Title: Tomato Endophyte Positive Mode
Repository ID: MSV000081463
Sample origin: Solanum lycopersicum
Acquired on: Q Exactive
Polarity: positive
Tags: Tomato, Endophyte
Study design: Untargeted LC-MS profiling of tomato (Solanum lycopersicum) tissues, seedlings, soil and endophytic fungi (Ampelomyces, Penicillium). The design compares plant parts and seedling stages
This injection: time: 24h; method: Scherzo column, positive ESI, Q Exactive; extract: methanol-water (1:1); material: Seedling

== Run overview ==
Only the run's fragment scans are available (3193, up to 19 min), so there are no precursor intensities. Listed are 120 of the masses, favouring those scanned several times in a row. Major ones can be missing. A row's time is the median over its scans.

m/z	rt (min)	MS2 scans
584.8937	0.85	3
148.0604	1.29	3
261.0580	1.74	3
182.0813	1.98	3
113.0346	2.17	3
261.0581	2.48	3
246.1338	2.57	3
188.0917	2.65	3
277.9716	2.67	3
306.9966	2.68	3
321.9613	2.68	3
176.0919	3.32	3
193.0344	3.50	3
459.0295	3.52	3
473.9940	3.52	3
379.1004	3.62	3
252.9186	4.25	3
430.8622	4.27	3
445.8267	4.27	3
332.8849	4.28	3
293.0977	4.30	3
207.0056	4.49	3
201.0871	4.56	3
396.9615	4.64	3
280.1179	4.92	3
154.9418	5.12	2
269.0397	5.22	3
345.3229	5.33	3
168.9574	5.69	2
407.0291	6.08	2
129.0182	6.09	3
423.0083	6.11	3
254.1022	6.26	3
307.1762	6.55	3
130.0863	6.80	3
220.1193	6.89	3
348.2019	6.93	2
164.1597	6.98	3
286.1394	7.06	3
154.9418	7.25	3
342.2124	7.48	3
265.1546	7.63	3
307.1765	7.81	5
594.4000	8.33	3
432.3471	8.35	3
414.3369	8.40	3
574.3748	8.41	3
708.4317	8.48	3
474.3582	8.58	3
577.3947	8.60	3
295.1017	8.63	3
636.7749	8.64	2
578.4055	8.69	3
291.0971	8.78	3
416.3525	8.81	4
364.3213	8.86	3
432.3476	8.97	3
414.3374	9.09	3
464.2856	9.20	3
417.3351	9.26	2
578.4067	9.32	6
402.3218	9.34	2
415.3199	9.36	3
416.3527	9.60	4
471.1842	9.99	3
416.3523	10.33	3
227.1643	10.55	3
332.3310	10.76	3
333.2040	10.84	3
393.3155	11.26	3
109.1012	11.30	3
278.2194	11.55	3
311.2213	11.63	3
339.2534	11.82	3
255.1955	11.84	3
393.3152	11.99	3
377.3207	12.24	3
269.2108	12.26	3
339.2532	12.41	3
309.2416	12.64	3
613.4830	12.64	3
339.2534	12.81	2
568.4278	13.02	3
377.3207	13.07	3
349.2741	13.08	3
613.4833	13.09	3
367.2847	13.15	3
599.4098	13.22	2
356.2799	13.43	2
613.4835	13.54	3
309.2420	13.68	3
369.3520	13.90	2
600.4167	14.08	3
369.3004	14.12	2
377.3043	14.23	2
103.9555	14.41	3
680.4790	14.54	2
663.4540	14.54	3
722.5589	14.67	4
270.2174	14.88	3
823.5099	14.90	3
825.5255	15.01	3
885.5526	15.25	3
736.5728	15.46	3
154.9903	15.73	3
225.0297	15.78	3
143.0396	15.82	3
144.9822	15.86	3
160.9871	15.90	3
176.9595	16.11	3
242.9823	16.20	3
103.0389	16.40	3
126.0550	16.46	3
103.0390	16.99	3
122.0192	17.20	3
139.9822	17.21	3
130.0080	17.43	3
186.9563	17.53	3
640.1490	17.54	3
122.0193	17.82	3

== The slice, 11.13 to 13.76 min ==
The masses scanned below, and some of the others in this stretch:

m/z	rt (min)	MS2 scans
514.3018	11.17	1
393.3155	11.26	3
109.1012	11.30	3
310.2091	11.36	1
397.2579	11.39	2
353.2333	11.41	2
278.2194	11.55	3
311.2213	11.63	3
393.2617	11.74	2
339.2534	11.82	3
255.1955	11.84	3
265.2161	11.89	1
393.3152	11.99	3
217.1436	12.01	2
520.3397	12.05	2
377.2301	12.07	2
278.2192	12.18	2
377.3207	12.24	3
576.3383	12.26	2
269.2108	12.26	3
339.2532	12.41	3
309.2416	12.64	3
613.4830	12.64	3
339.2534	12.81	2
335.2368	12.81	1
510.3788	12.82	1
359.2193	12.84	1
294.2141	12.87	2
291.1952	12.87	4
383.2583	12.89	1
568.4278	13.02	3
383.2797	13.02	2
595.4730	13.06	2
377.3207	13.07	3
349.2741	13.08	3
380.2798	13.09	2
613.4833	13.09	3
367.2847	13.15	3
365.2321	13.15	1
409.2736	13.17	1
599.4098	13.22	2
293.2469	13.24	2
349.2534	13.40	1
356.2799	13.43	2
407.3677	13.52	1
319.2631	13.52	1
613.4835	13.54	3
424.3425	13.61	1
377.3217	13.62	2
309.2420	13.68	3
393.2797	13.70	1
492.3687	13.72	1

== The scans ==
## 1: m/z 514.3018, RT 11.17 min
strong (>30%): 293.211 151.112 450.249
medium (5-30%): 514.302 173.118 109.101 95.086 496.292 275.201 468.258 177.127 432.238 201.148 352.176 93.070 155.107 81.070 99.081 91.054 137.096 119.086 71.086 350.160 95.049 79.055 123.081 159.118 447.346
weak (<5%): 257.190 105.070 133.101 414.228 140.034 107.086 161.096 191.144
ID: Tentative composition C26H44NO9+. Estimated probability 0.80.
Peaks:
- 71.086 = C5H11+
- 79.055 = C6H7+
- 81.070 = C6H9+
- 91.054 = C7H7+
- 93.070 = C7H9+
- 95.049 = C6H7O+
- 95.086 = C7H11+
- 99.081 = C6H11O+
- 105.070 = C8H9+
- 109.101 = C8H13+
- 119.086 = C9H11+
- 123.081 = C8H11O+
- 137.096 = C9H13O+
- 151.112 = C10H15O+
- 155.107 = C9H15O2+
- 159.118 = C12H15+
- 173.118 = C9H17O3+
- 177.127 = C12H17O+
- 201.148 = C11H21O3+
- 257.190 = C18H25O+
- 275.201 = C18H27O2+
- 293.211 = C18H29O3+
- 352.176 = C18H26NO6+
- 432.238 = C24H34NO6+
- 450.249 = C24H36NO7+
- 468.258 = C24H38NO8+ (C2H6O lost)
- 496.292 = C26H42NO8+ (H2O lost)
- 514.302 = C26H44NO9+ precursor

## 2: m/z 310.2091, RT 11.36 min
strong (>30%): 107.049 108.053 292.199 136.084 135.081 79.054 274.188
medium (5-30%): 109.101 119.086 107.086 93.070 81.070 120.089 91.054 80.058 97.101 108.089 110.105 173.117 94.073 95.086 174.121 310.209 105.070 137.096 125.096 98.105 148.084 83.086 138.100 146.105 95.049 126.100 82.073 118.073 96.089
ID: The ion is C18H29O4+. The selected precursor is its M+1 isotope peak. Estimated probability 0.92.

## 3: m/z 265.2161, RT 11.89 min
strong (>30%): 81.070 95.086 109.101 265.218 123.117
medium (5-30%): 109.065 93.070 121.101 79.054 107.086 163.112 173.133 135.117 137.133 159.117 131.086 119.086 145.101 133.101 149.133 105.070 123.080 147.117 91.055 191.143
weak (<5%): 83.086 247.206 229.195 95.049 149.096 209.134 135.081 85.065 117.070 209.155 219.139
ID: The ion is C17H29O2+. Estimated probability 1.00. Class: Fatty Acyls.
Peaks:
- 79.054 = C6H7+
- 81.070 = C6H9+
- 83.086 = C6H11+
- 91.055 = C7H7+
- 93.070 = C7H9+
- 95.049 = C6H7O+
- 95.086 = C7H11+
- 105.070 = C8H9+
- 107.086 = C8H11+
- 109.065 = C7H9O+
- 109.101 = C8H13+
- 119.086 = C9H11+
- 121.101 = C9H13+
- 123.080 = C8H11O+
- 123.117 = C9H15+
- 131.086 = C10H11+
- 133.101 = C10H13+
- 135.117 = C10H15+
- 137.133 = C10H17+
- 145.101 = C11H13+
- 147.117 = C11H15+
- 149.133 = C11H17+
- 163.112 = C11H15O+
- 191.143 = C13H19O+ (C4H10O lost)
- 229.195 = C17H25+ (2 H2O lost)
- 247.206 = C17H27O+ (H2O lost)
- 265.218 = C17H29O2+ precursor

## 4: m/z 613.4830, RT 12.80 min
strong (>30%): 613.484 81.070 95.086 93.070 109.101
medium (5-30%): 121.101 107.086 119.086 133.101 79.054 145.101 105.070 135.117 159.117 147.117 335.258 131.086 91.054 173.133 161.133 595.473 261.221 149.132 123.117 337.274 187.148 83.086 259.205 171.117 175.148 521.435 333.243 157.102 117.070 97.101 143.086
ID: The ion is C39H65O5+. Estimated probability 1.00. Class: Glycerolipids.
Peaks:
- 79.054 = C6H7+
- 81.070 = C6H9+
- 83.086 = C6H11+
- 91.054 = C7H7+
- 93.070 = C7H9+
- 95.086 = C7H11+
- 97.101 = C7H13+
- 105.070 = C8H9+
- 107.086 = C8H11+
- 109.101 = C8H13+
- 117.070 = C9H9+
- 119.086 = C9H11+
- 121.101 = C9H13+
- 123.117 = C9H15+
- 131.086 = C10H11+
- 133.101 = C10H13+
- 135.117 = C10H15+
- 143.086 = C11H11+
- 145.101 = C11H13+
- 147.117 = C11H15+
- 149.132 = C11H17+
- 157.102 = C12H13+
- 159.117 = C12H15+
- 161.133 = C12H17+
- 171.117 = C13H15+
- 173.133 = C13H17+
- 175.148 = C13H19+
- 187.148 = C14H19+
- 259.205 = C18H27O+
- 261.221 = C18H29O+
- 333.243 = C21H33O3+
- 335.258 = C21H35O3+
- 337.274 = C21H37O3+
- 521.435 = C36H57O2+ (C3H8O3 lost)
- 595.473 = C39H63O4+ (H2O lost)
- 613.484 = C39H65O5+ precursor

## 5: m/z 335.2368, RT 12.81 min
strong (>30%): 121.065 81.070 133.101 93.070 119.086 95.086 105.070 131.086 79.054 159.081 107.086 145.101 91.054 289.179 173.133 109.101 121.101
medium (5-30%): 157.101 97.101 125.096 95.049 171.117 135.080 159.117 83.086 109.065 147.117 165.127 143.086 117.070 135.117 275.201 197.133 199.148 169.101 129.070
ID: Formula C21H31FO2 ([M+H]+), rings plus double bonds: 6. No structure assigned.
Peaks:
- 81.070 = C6H9+
- 83.086 = C6H11+
- 91.054 = C7H7+
- 93.070 = C7H9+
- 95.049 = C6H7O+
- 95.086 = C7H11+
- 97.101 = C7H13+
- 105.070 = C8H9+
- 107.086 = C8H11+
- 109.101 = C8H13+
- 117.070 = C9H9+
- 119.086 = C9H11+
- 121.065 = C8H9O+
- 121.101 = C9H13+
- 125.096 = C8H13O+
- 129.070 = C10H9+
- 131.086 = C10H11+
- 133.101 = C10H13+
- 135.080 = C9H11O+
- 135.117 = C10H15+
- 145.101 = C11H13+
- 147.117 = C11H15+
- 157.101 = C12H13+
- 159.117 = C12H15+
- 165.127 = C11H17O+
- 169.101 = C13H13+
- 171.117 = C13H15+
- 173.133 = C13H17+
- 199.148 = C15H19+
- 275.201 = C18H27O2+ (C3H5F lost)

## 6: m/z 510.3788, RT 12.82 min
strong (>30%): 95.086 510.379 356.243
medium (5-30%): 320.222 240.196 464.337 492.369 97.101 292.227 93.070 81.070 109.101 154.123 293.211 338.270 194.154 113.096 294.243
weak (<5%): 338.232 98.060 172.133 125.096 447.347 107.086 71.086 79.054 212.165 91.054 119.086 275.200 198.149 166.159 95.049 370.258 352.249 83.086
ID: The ion is C29H52NO6+. Estimated probability 0.92.
Peaks:
- 71.086 = C5H11+
- 81.070 = C6H9+
- 93.070 = C7H9+
- 95.086 = C7H11+
- 97.101 = C7H13+
- 98.060 = C5H8NO+
- 107.086 = C8H11+
- 109.101 = C8H13+
- 113.096 = C7H13O+
- 125.096 = C8H13O+
- 154.123 = C9H16NO+
- 172.133 = C9H18NO2+
- 194.154 = C12H20NO+
- 240.196 = C14H26NO2+
- 292.227 = C18H30NO2+
- 293.211 = C18H29O3+
- 294.243 = C18H32NO2+
- 320.222 = C19H30NO3+
- 338.232 = C19H32NO4+
- 338.270 = C20H36NO3+
- 356.243 = C19H34NO5+
- 447.347 = C28H47O4+ (CH5NO2 lost)
- 464.337 = C27H46NO5+ (C2H6O lost)
- 492.369 = C29H50NO5+ (H2O lost)
- 510.379 = C29H52NO6+ precursor

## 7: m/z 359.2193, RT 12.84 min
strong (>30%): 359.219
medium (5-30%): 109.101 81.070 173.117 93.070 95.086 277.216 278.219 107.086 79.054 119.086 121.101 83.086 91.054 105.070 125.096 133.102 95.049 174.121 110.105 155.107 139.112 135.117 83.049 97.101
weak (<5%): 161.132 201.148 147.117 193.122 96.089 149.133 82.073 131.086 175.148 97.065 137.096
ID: The ion is C20H32NaO4+. This ion alone may not settle the call. Estimated probability 0.93.
Peaks:
- 79.054 = C6H7+
- 81.070 = C6H9+
- 83.049 = C5H7O+
- 83.086 = C6H11+
- 91.054 = C7H7+
- 93.070 = C7H9+
- 95.049 = C6H7O+
- 95.086 = C7H11+
- 97.065 = C6H9O+
- 97.101 = C7H13+
- 105.070 = C8H9+
- 107.086 = C8H11+
- 109.101 = C8H13+
- 119.086 = C9H11+
- 121.101 = C9H13+
- 125.096 = C8H13O+
- 131.086 = C10H11+
- 133.102 = C10H13+
- 135.117 = C10H15+
- 137.096 = C9H13O+
- 139.112 = C9H15O+
- 147.117 = C11H15+
- 149.133 = C11H17+
- 155.107 = C9H15O2+
- 161.132 = C12H17+
- 173.117 = C9H17O3+
- 175.148 = C13H19+
- 193.122 = C12H17O2+
- 201.148 = C11H21O3+
- 277.216 = C18H29O2+ (C2H3NaO2 lost)
- 359.219 = C20H32NaO4+ precursor

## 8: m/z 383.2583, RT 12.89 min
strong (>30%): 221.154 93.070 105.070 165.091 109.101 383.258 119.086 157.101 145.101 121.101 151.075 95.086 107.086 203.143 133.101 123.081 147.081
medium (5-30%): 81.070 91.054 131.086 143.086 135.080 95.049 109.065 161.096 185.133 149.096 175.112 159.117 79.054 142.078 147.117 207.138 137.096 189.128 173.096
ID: The ion is C25H35O3+. Estimated probability 1.00.
Peaks:
- 79.054 = C6H7+
- 81.070 = C6H9+
- 91.054 = C7H7+
- 93.070 = C7H9+
- 95.049 = C6H7O+
- 95.086 = C7H11+
- 105.070 = C8H9+
- 107.086 = C8H11+
- 109.065 = C7H9O+
- 109.101 = C8H13+
- 119.086 = C9H11+
- 121.101 = C9H13+
- 123.081 = C8H11O+
- 131.086 = C10H11+
- 133.101 = C10H13+
- 135.080 = C9H11O+
- 137.096 = C9H13O+
- 142.078 = C11H10+•
- 143.086 = C11H11+
- 145.101 = C11H13+
- 147.081 = C10H11O+
- 147.117 = C11H15+
- 149.096 = C10H13O+
- 151.075 = C9H11O2+
- 157.101 = C12H13+
- 159.117 = C12H15+
- 161.096 = C11H13O+
- 165.091 = C10H13O2+
- 173.096 = C12H13O+
- 175.112 = C12H15O+
- 185.133 = C14H17+
- 189.128 = C13H17O+
- 203.143 = C14H19O+
- 207.138 = C13H19O2+
- 221.154 = C14H21O2+
- 383.258 = C25H35O3+ precursor

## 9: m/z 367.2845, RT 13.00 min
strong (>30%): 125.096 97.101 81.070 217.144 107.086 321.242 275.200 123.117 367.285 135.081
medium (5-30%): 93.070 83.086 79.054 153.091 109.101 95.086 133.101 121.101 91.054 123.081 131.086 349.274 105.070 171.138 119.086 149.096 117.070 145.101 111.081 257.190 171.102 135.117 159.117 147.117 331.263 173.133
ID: The ion is C22H39O4+. Estimated probability 0.99. Class: Fatty Acyls.
Peaks:
- 79.054 = C6H7+
- 81.070 = C6H9+
- 83.086 = C6H11+
- 91.054 = C7H7+
- 93.070 = C7H9+
- 95.086 = C7H11+
- 97.101 = C7H13+
- 105.070 = C8H9+
- 107.086 = C8H11+
- 109.101 = C8H13+
- 111.081 = C7H11O+
- 117.070 = C9H9+
- 119.086 = C9H11+
- 121.101 = C9H13+
- 123.081 = C8H11O+
- 123.117 = C9H15+
- 125.096 = C8H13O+
- 131.086 = C10H11+
- 133.101 = C10H13+
- 135.081 = C9H11O+
- 135.117 = C10H15+
- 145.101 = C11H13+
- 147.117 = C11H15+
- 149.096 = C10H13O+
- 153.091 = C9H13O2+
- 159.117 = C12H15+
- 171.102 = C9H15O3+
- 171.138 = C10H19O2+
- 173.133 = C13H17+
- 217.144 = C11H21O4+
- 321.242 = C20H33O3+ (C2H6O lost)
- 331.263 = C22H35O2+ (2 H2O lost)
- 349.274 = C22H37O3+ (H2O lost)
- 367.285 = C22H39O4+ precursor

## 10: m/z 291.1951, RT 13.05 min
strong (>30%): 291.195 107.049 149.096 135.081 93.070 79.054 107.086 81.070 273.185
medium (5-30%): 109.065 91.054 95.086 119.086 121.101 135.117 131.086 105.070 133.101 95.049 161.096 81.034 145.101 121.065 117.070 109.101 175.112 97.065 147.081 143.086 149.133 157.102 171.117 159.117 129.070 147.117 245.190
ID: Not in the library, but it fragments like FA 18:4;O offset by -2.0157 = -H2. Likely C18H26O3, observed as [M+H]+. Most simply two fewer hydrogens (one more ring or double bond), position undetermined. The scaffold is a hypothesis.
Peaks:
- 79.054 = C6H7+
- 81.034 = C5H5O+
- 81.070 = C6H9+
- 91.054 = C7H7+
- 93.070 = C7H9+
- 95.049 = C6H7O+
- 95.086 = C7H11+
- 97.065 = C6H9O+
- 105.070 = C8H9+
- 107.049 = C7H7O+
- 107.086 = C8H11+
- 109.065 = C7H9O+
- 109.101 = C8H13+
- 117.070 = C9H9+
- 119.086 = C9H11+
- 121.065 = C8H9O+
- 121.101 = C9H13+
- 129.070 = C10H9+
- 131.086 = C10H11+
- 133.101 = C10H13+
- 135.081 = C9H11O+
- 135.117 = C10H15+
- 143.086 = C11H11+
- 145.101 = C11H13+
- 147.081 = C10H11O+
- 147.117 = C11H15+
- 149.096 = C10H13O+
- 157.102 = C12H13+
- 159.117 = C12H15+
- 161.096 = C11H13O+
- 171.117 = C13H15+
- 175.112 = C12H15O+
- 273.185 = C18H25O2+ (H2O lost)
- 291.195 = C18H27O3+ precursor

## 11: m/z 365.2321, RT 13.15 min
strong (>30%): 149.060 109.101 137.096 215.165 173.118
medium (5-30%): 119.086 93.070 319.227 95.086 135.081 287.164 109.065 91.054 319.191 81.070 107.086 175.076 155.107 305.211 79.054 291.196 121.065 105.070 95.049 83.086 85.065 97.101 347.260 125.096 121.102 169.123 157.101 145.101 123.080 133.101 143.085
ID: The ion is C21H33O5+. Estimated probability 0.99.
Peaks:
- 79.054 = C6H7+
- 81.070 = C6H9+
- 83.086 = C6H11+
- 85.065 = C5H9O+
- 91.054 = C7H7+
- 93.070 = C7H9+
- 95.049 = C6H7O+
- 95.086 = C7H11+
- 97.101 = C7H13+
- 105.070 = C8H9+
- 107.086 = C8H11+
- 109.065 = C7H9O+
- 109.101 = C8H13+
- 119.086 = C9H11+
- 121.065 = C8H9O+
- 121.102 = C9H13+
- 123.080 = C8H11O+
- 125.096 = C8H13O+
- 133.101 = C10H13+
- 135.081 = C9H11O+
- 137.096 = C9H13O+
- 143.085 = C11H11+
- 145.101 = C11H13+
- 149.060 = C9H9O2+
- 155.107 = C9H15O2+
- 157.101 = C12H13+
- 169.123 = C10H17O2+
- 173.118 = C9H17O3+
- 175.076 = C11H11O2+
- 215.165 = C12H23O3+
- 287.164 = C18H23O3+
- 291.196 = C18H27O3+ (C3H6O2 lost)
- 305.211 = C19H29O3+ (C2H4O2 lost)
- 319.191 = C19H27O4+ (C2H6O lost)
- 319.227 = C20H31O3+ (CH2O2 lost)

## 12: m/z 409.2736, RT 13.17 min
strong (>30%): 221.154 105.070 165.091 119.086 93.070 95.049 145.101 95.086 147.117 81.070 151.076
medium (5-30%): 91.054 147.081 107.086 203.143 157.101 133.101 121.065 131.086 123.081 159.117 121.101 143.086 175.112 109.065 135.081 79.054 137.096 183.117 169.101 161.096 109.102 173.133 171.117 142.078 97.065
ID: C27H37O3+; most likely C27H36O3 as [M+H]+. No structure assigned. Estimated probability 0.82. Class: Prenol lipids.
Possible structures for C27H36O3 [M+H]+ (probability):
- Apo-10'-violaxanthal, CC(C=CC=O)=CC=CC=C(C)C=CC=C(C)C=CC12OC1(C)CC(O)CC2(C)C (23%)
- CC(C=CC=O)=CC=CC=C(C)C=CC=C(C)C1C=C2C(C)(C)CC(O)CC2(C)O1 (in silico) (5%)
- CC(=O)CCCC(C)(C)C(=O)C=CC(C)=CC=CC(C)=CC=CC=C(C)C=CC=O (3%)
- not listed (69%)
Peaks:
- 79.054 = C6H7+
- 81.070 = C6H9+
- 91.054 = C7H7+
- 93.070 = C7H9+
- 95.049 = C6H7O+
- 95.086 = C7H11+
- 97.065 = C6H9O+
- 105.070 = C8H9+
- 107.086 = C8H11+
- 109.065 = C7H9O+
- 109.102 = C8H13+
- 119.086 = C9H11+
- 121.065 = C8H9O+
- 121.101 = C9H13+
- 123.081 = C8H11O+
- 131.086 = C10H11+
- 133.101 = C10H13+
- 135.081 = C9H11O+
- 137.096 = C9H13O+
- 142.078 = C11H10+•
- 143.086 = C11H11+
- 145.101 = C11H13+
- 147.081 = C10H11O+
- 147.117 = C11H15+
- 151.076 = C9H11O2+
- 157.101 = C12H13+
- 159.117 = C12H15+
- 161.096 = C11H13O+
- 165.091 = C10H13O2+
- 169.101 = C13H13+
- 171.117 = C13H15+
- 173.133 = C13H17+
- 175.112 = C12H15O+
- 183.117 = C14H15+
- 203.143 = C14H19O+
- 221.154 = C14H21O2+

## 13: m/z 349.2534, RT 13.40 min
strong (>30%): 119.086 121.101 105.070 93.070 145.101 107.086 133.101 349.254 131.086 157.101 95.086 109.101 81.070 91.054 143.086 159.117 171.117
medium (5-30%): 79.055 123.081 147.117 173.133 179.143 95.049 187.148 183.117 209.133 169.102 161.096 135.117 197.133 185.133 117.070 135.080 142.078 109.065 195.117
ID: The ion is C25H33O+. Estimated probability 0.91.
Possible structures (probability):
- CC(C=O)=CC=CC=C(C)C=CC=C(C)C=CC1C(C)=CC(O)CC1(C)C as [M+H-H2O]+ (9%)
- CC(C=O)=CC=CC=C(C)C=CC=C(C)C=CC1C(C)=CC=CC1(C)C as [M+H]+ (in silico) (4%)
- CC(C)=CC=CC(C)=CC=CC(C)=CC=CC=C(C)C=CC=C(C)C=O as [M+H]+ (in silico) (3%)
- not listed (84%)
Peaks:
- 79.055 = C6H7+
- 81.070 = C6H9+
- 91.054 = C7H7+
- 93.070 = C7H9+
- 95.049 = C6H7O+
- 95.086 = C7H11+
- 105.070 = C8H9+
- 107.086 = C8H11+
- 109.065 = C7H9O+
- 109.101 = C8H13+
- 117.070 = C9H9+
- 119.086 = C9H11+
- 121.101 = C9H13+
- 123.081 = C8H11O+
- 131.086 = C10H11+
- 133.101 = C10H13+
- 135.080 = C9H11O+
- 135.117 = C10H15+
- 142.078 = C11H10+•
- 143.086 = C11H11+
- 145.101 = C11H13+
- 147.117 = C11H15+
- 157.101 = C12H13+
- 159.117 = C12H15+
- 161.096 = C11H13O+
- 169.102 = C13H13+
- 171.117 = C13H15+
- 173.133 = C13H17+
- 179.143 = C12H19O+
- 183.117 = C14H15+
- 185.133 = C14H17+
- 187.148 = C14H19+
- 195.117 = C15H15+
- 197.133 = C15H17+
- 209.133 = C16H17+
- 349.254 = C25H33O+ precursor

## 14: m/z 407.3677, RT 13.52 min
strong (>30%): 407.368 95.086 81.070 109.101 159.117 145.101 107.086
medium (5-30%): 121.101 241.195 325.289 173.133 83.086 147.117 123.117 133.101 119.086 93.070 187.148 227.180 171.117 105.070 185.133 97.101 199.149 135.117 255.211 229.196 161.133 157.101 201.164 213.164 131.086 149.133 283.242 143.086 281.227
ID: The ion is C30H47+. Estimated probability 0.97.
Peaks:
- 81.070 = C6H9+
- 83.086 = C6H11+
- 93.070 = C7H9+
- 95.086 = C7H11+
- 97.101 = C7H13+
- 105.070 = C8H9+
- 107.086 = C8H11+
- 109.101 = C8H13+
- 119.086 = C9H11+
- 121.101 = C9H13+
- 123.117 = C9H15+
- 131.086 = C10H11+
- 133.101 = C10H13+
- 135.117 = C10H15+
- 143.086 = C11H11+
- 145.101 = C11H13+
- 147.117 = C11H15+
- 149.133 = C11H17+
- 157.101 = C12H13+
- 159.117 = C12H15+
- 161.133 = C12H17+
- 171.117 = C13H15+
- 173.133 = C13H17+
- 185.133 = C14H17+
- 187.148 = C14H19+
- 199.149 = C15H19+
- 201.164 = C15H21+
- 213.164 = C16H21+
- 227.180 = C17H23+
- 229.196 = C17H25+
- 241.195 = C18H25+
- 255.211 = C19H27+
- 281.227 = C21H29+
- 283.242 = C21H31+
- 325.289 = C24H37+ (C6H10 lost)
- 407.368 = C30H47+ precursor

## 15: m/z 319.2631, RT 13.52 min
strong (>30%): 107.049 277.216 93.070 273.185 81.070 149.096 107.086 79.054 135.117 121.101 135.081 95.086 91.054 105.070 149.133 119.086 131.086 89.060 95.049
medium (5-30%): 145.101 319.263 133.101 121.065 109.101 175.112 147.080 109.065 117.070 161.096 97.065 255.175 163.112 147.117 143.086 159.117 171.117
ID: The ion is C21H35O2+. Estimated probability 0.98.
Peaks:
- 79.054 = C6H7+
- 81.070 = C6H9+
- 91.054 = C7H7+
- 93.070 = C7H9+
- 95.049 = C6H7O+
- 95.086 = C7H11+
- 97.065 = C6H9O+
- 105.070 = C8H9+
- 107.049 = C7H7O+
- 107.086 = C8H11+
- 109.065 = C7H9O+
- 109.101 = C8H13+
- 117.070 = C9H9+
- 119.086 = C9H11+
- 121.065 = C8H9O+
- 121.101 = C9H13+
- 131.086 = C10H11+
- 133.101 = C10H13+
- 135.081 = C9H11O+
- 135.117 = C10H15+
- 143.086 = C11H11+
- 145.101 = C11H13+
- 147.080 = C10H11O+
- 147.117 = C11H15+
- 149.096 = C10H13O+
- 149.133 = C11H17+
- 159.117 = C12H15+
- 161.096 = C11H13O+
- 163.112 = C11H15O+
- 171.117 = C13H15+
- 175.112 = C12H15O+
- 277.216 = C18H29O2+ (C3H6 lost)
- 319.263 = C21H35O2+ precursor

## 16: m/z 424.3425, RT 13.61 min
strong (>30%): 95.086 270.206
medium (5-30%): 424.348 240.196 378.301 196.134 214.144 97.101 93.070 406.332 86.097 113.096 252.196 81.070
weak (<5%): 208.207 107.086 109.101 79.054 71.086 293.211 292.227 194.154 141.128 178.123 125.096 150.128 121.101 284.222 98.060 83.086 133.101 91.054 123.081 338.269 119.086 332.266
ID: The ion is C25H46NO4+. Estimated probability 0.99.
Peaks:
- 81.070 = C6H9+
- 86.097 = C5H12N+
- 93.070 = C7H9+
- 95.086 = C7H11+
- 97.101 = C7H13+
- 107.086 = C8H11+
- 113.096 = C7H13O+
- 196.134 = C11H18NO2+
- 208.207 = C14H26N+
- 214.144 = C11H20NO3+
- 240.196 = C14H26NO2+
- 252.196 = C15H26NO2+
- 270.206 = C15H28NO3+
- 378.301 = C23H40NO3+ (C2H6O lost)
- 406.332 = C25H44NO3+ (H2O lost)

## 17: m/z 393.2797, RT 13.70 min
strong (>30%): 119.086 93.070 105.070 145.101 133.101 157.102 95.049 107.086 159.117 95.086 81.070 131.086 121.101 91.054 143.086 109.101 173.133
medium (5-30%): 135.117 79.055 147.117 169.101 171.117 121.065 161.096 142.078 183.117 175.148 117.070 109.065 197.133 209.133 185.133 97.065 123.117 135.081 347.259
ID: C27H37O2+; most likely C27H36O2 as [M+H]+. No structure assigned. Estimated probability 0.75. Class: Prenol lipids.
Possible structures for C27H36O2 [M+H]+ (probability):
- 3-hydroxy-10'-apo-alpha-carotenal, CC(C=CC=O)=CC=CC=C(C)C=CC=C(C)C=CC1C(C)=CC(O)CC1(C)C (37%)
- not listed (63%)
Peaks:
- 79.055 = C6H7+
- 81.070 = C6H9+
- 91.054 = C7H7+
- 93.070 = C7H9+
- 95.049 = C6H7O+
- 95.086 = C7H11+
- 97.065 = C6H9O+
- 105.070 = C8H9+
- 107.086 = C8H11+
- 109.065 = C7H9O+
- 109.101 = C8H13+
- 117.070 = C9H9+
- 119.086 = C9H11+
- 121.065 = C8H9O+
- 121.101 = C9H13+
- 123.117 = C9H15+
- 131.086 = C10H11+
- 133.101 = C10H13+
- 135.081 = C9H11O+
- 135.117 = C10H15+
- 142.078 = C11H10+•
- 143.086 = C11H11+
- 145.101 = C11H13+
- 147.117 = C11H15+
- 157.102 = C12H13+
- 159.117 = C12H15+
- 161.096 = C11H13O+
- 169.101 = C13H13+
- 171.117 = C13H15+
- 173.133 = C13H17+
- 175.148 = C13H19+
- 183.117 = C14H15+
- 185.133 = C14H17+
- 197.133 = C15H17+
- 209.133 = C16H17+

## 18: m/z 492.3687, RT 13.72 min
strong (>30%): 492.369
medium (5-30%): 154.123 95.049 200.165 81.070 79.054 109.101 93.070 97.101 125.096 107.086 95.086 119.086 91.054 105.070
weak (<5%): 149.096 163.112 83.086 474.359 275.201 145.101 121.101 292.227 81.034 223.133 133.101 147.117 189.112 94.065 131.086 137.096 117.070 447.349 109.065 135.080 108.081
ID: Tentative composition C29H50NO5+. Estimated probability 0.74.
Peaks:
- 79.054 = C6H7+
- 81.034 = C5H5O+
- 81.070 = C6H9+
- 83.086 = C6H11+
- 91.054 = C7H7+
- 93.070 = C7H9+
- 94.065 = C6H8N+
- 95.049 = C6H7O+
- 95.086 = C7H11+
- 97.101 = C7H13+
- 105.070 = C8H9+
- 107.086 = C8H11+
- 108.081 = C7H10N+
- 109.065 = C7H9O+
- 109.101 = C8H13+
- 117.070 = C9H9+
- 119.086 = C9H11+
- 121.101 = C9H13+
- 125.096 = C8H13O+
- 131.086 = C10H11+
- 133.101 = C10H13+
- 135.080 = C9H11O+
- 137.096 = C9H13O+
- 145.101 = C11H13+
- 147.117 = C11H15+
- 149.096 = C10H13O+
- 154.123 = C9H16NO+
- 163.112 = C11H15O+
- 189.112 = C9H17O4+
- 200.165 = C11H22NO2+
- 223.133 = C13H19O3+
- 275.201 = C18H27O2+
- 292.227 = C18H30NO2+
- 447.349 = C28H47O4+ (CH3NO lost)
- 474.359 = C29H48NO4+ (H2O lost)
- 492.369 = C29H50NO5+ precursor

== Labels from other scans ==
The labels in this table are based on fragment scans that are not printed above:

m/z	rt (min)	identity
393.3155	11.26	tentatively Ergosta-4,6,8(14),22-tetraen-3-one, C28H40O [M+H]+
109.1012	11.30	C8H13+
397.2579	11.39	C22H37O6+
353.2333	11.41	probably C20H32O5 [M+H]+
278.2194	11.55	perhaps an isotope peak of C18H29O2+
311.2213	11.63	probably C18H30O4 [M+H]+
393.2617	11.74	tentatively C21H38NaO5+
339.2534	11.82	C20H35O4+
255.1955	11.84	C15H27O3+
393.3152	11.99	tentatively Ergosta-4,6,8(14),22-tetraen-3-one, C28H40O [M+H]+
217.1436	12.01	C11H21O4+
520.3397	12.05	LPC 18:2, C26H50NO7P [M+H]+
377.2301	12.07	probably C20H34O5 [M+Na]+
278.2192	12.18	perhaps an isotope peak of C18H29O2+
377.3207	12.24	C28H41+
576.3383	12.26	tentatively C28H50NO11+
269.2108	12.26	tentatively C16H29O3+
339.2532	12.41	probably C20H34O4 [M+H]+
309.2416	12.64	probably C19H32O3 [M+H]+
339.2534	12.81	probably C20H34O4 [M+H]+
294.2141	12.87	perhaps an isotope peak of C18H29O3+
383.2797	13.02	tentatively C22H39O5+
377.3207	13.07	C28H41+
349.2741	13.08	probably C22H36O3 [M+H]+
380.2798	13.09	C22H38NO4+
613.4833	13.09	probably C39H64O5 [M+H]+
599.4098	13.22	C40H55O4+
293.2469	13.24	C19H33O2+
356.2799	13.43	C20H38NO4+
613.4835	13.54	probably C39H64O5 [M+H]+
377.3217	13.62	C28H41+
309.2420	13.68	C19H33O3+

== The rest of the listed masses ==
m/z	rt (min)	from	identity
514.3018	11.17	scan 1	tentatively C26H44NO9+
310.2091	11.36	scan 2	perhaps an isotope peak of C18H29O4+
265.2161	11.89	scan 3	C17H29O2+
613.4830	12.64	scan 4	C39H65O5+
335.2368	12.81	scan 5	probably C21H31FO2 [M+H]+
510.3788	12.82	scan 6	C29H52NO6+
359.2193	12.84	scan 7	probably C20H32NaO4+
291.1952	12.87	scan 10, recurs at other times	probably C18H26O3 [M+H]+ (perhaps background, or a peak's tail)
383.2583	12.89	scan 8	C25H35O3+
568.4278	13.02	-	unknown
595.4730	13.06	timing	probably [M+H-H2O]+ of the molecule that gives 613.4833 (C39H64O5)
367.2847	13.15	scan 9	C22H39O4+
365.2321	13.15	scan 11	C21H33O5+
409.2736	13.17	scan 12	probably C27H36O3 [M+H]+
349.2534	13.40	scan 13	C25H33O+
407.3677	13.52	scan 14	C30H47+
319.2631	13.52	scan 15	C21H35O2+
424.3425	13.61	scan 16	C25H46NO4+
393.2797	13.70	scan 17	probably C27H36O2 [M+H]+
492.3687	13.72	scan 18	tentatively C29H50NO5+

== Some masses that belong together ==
- At 13.09 min, 2 masses probably come from one molecule, C39H64O5: 613.4833 [M+H]+ and 595.4730 [M+H-H2O]+.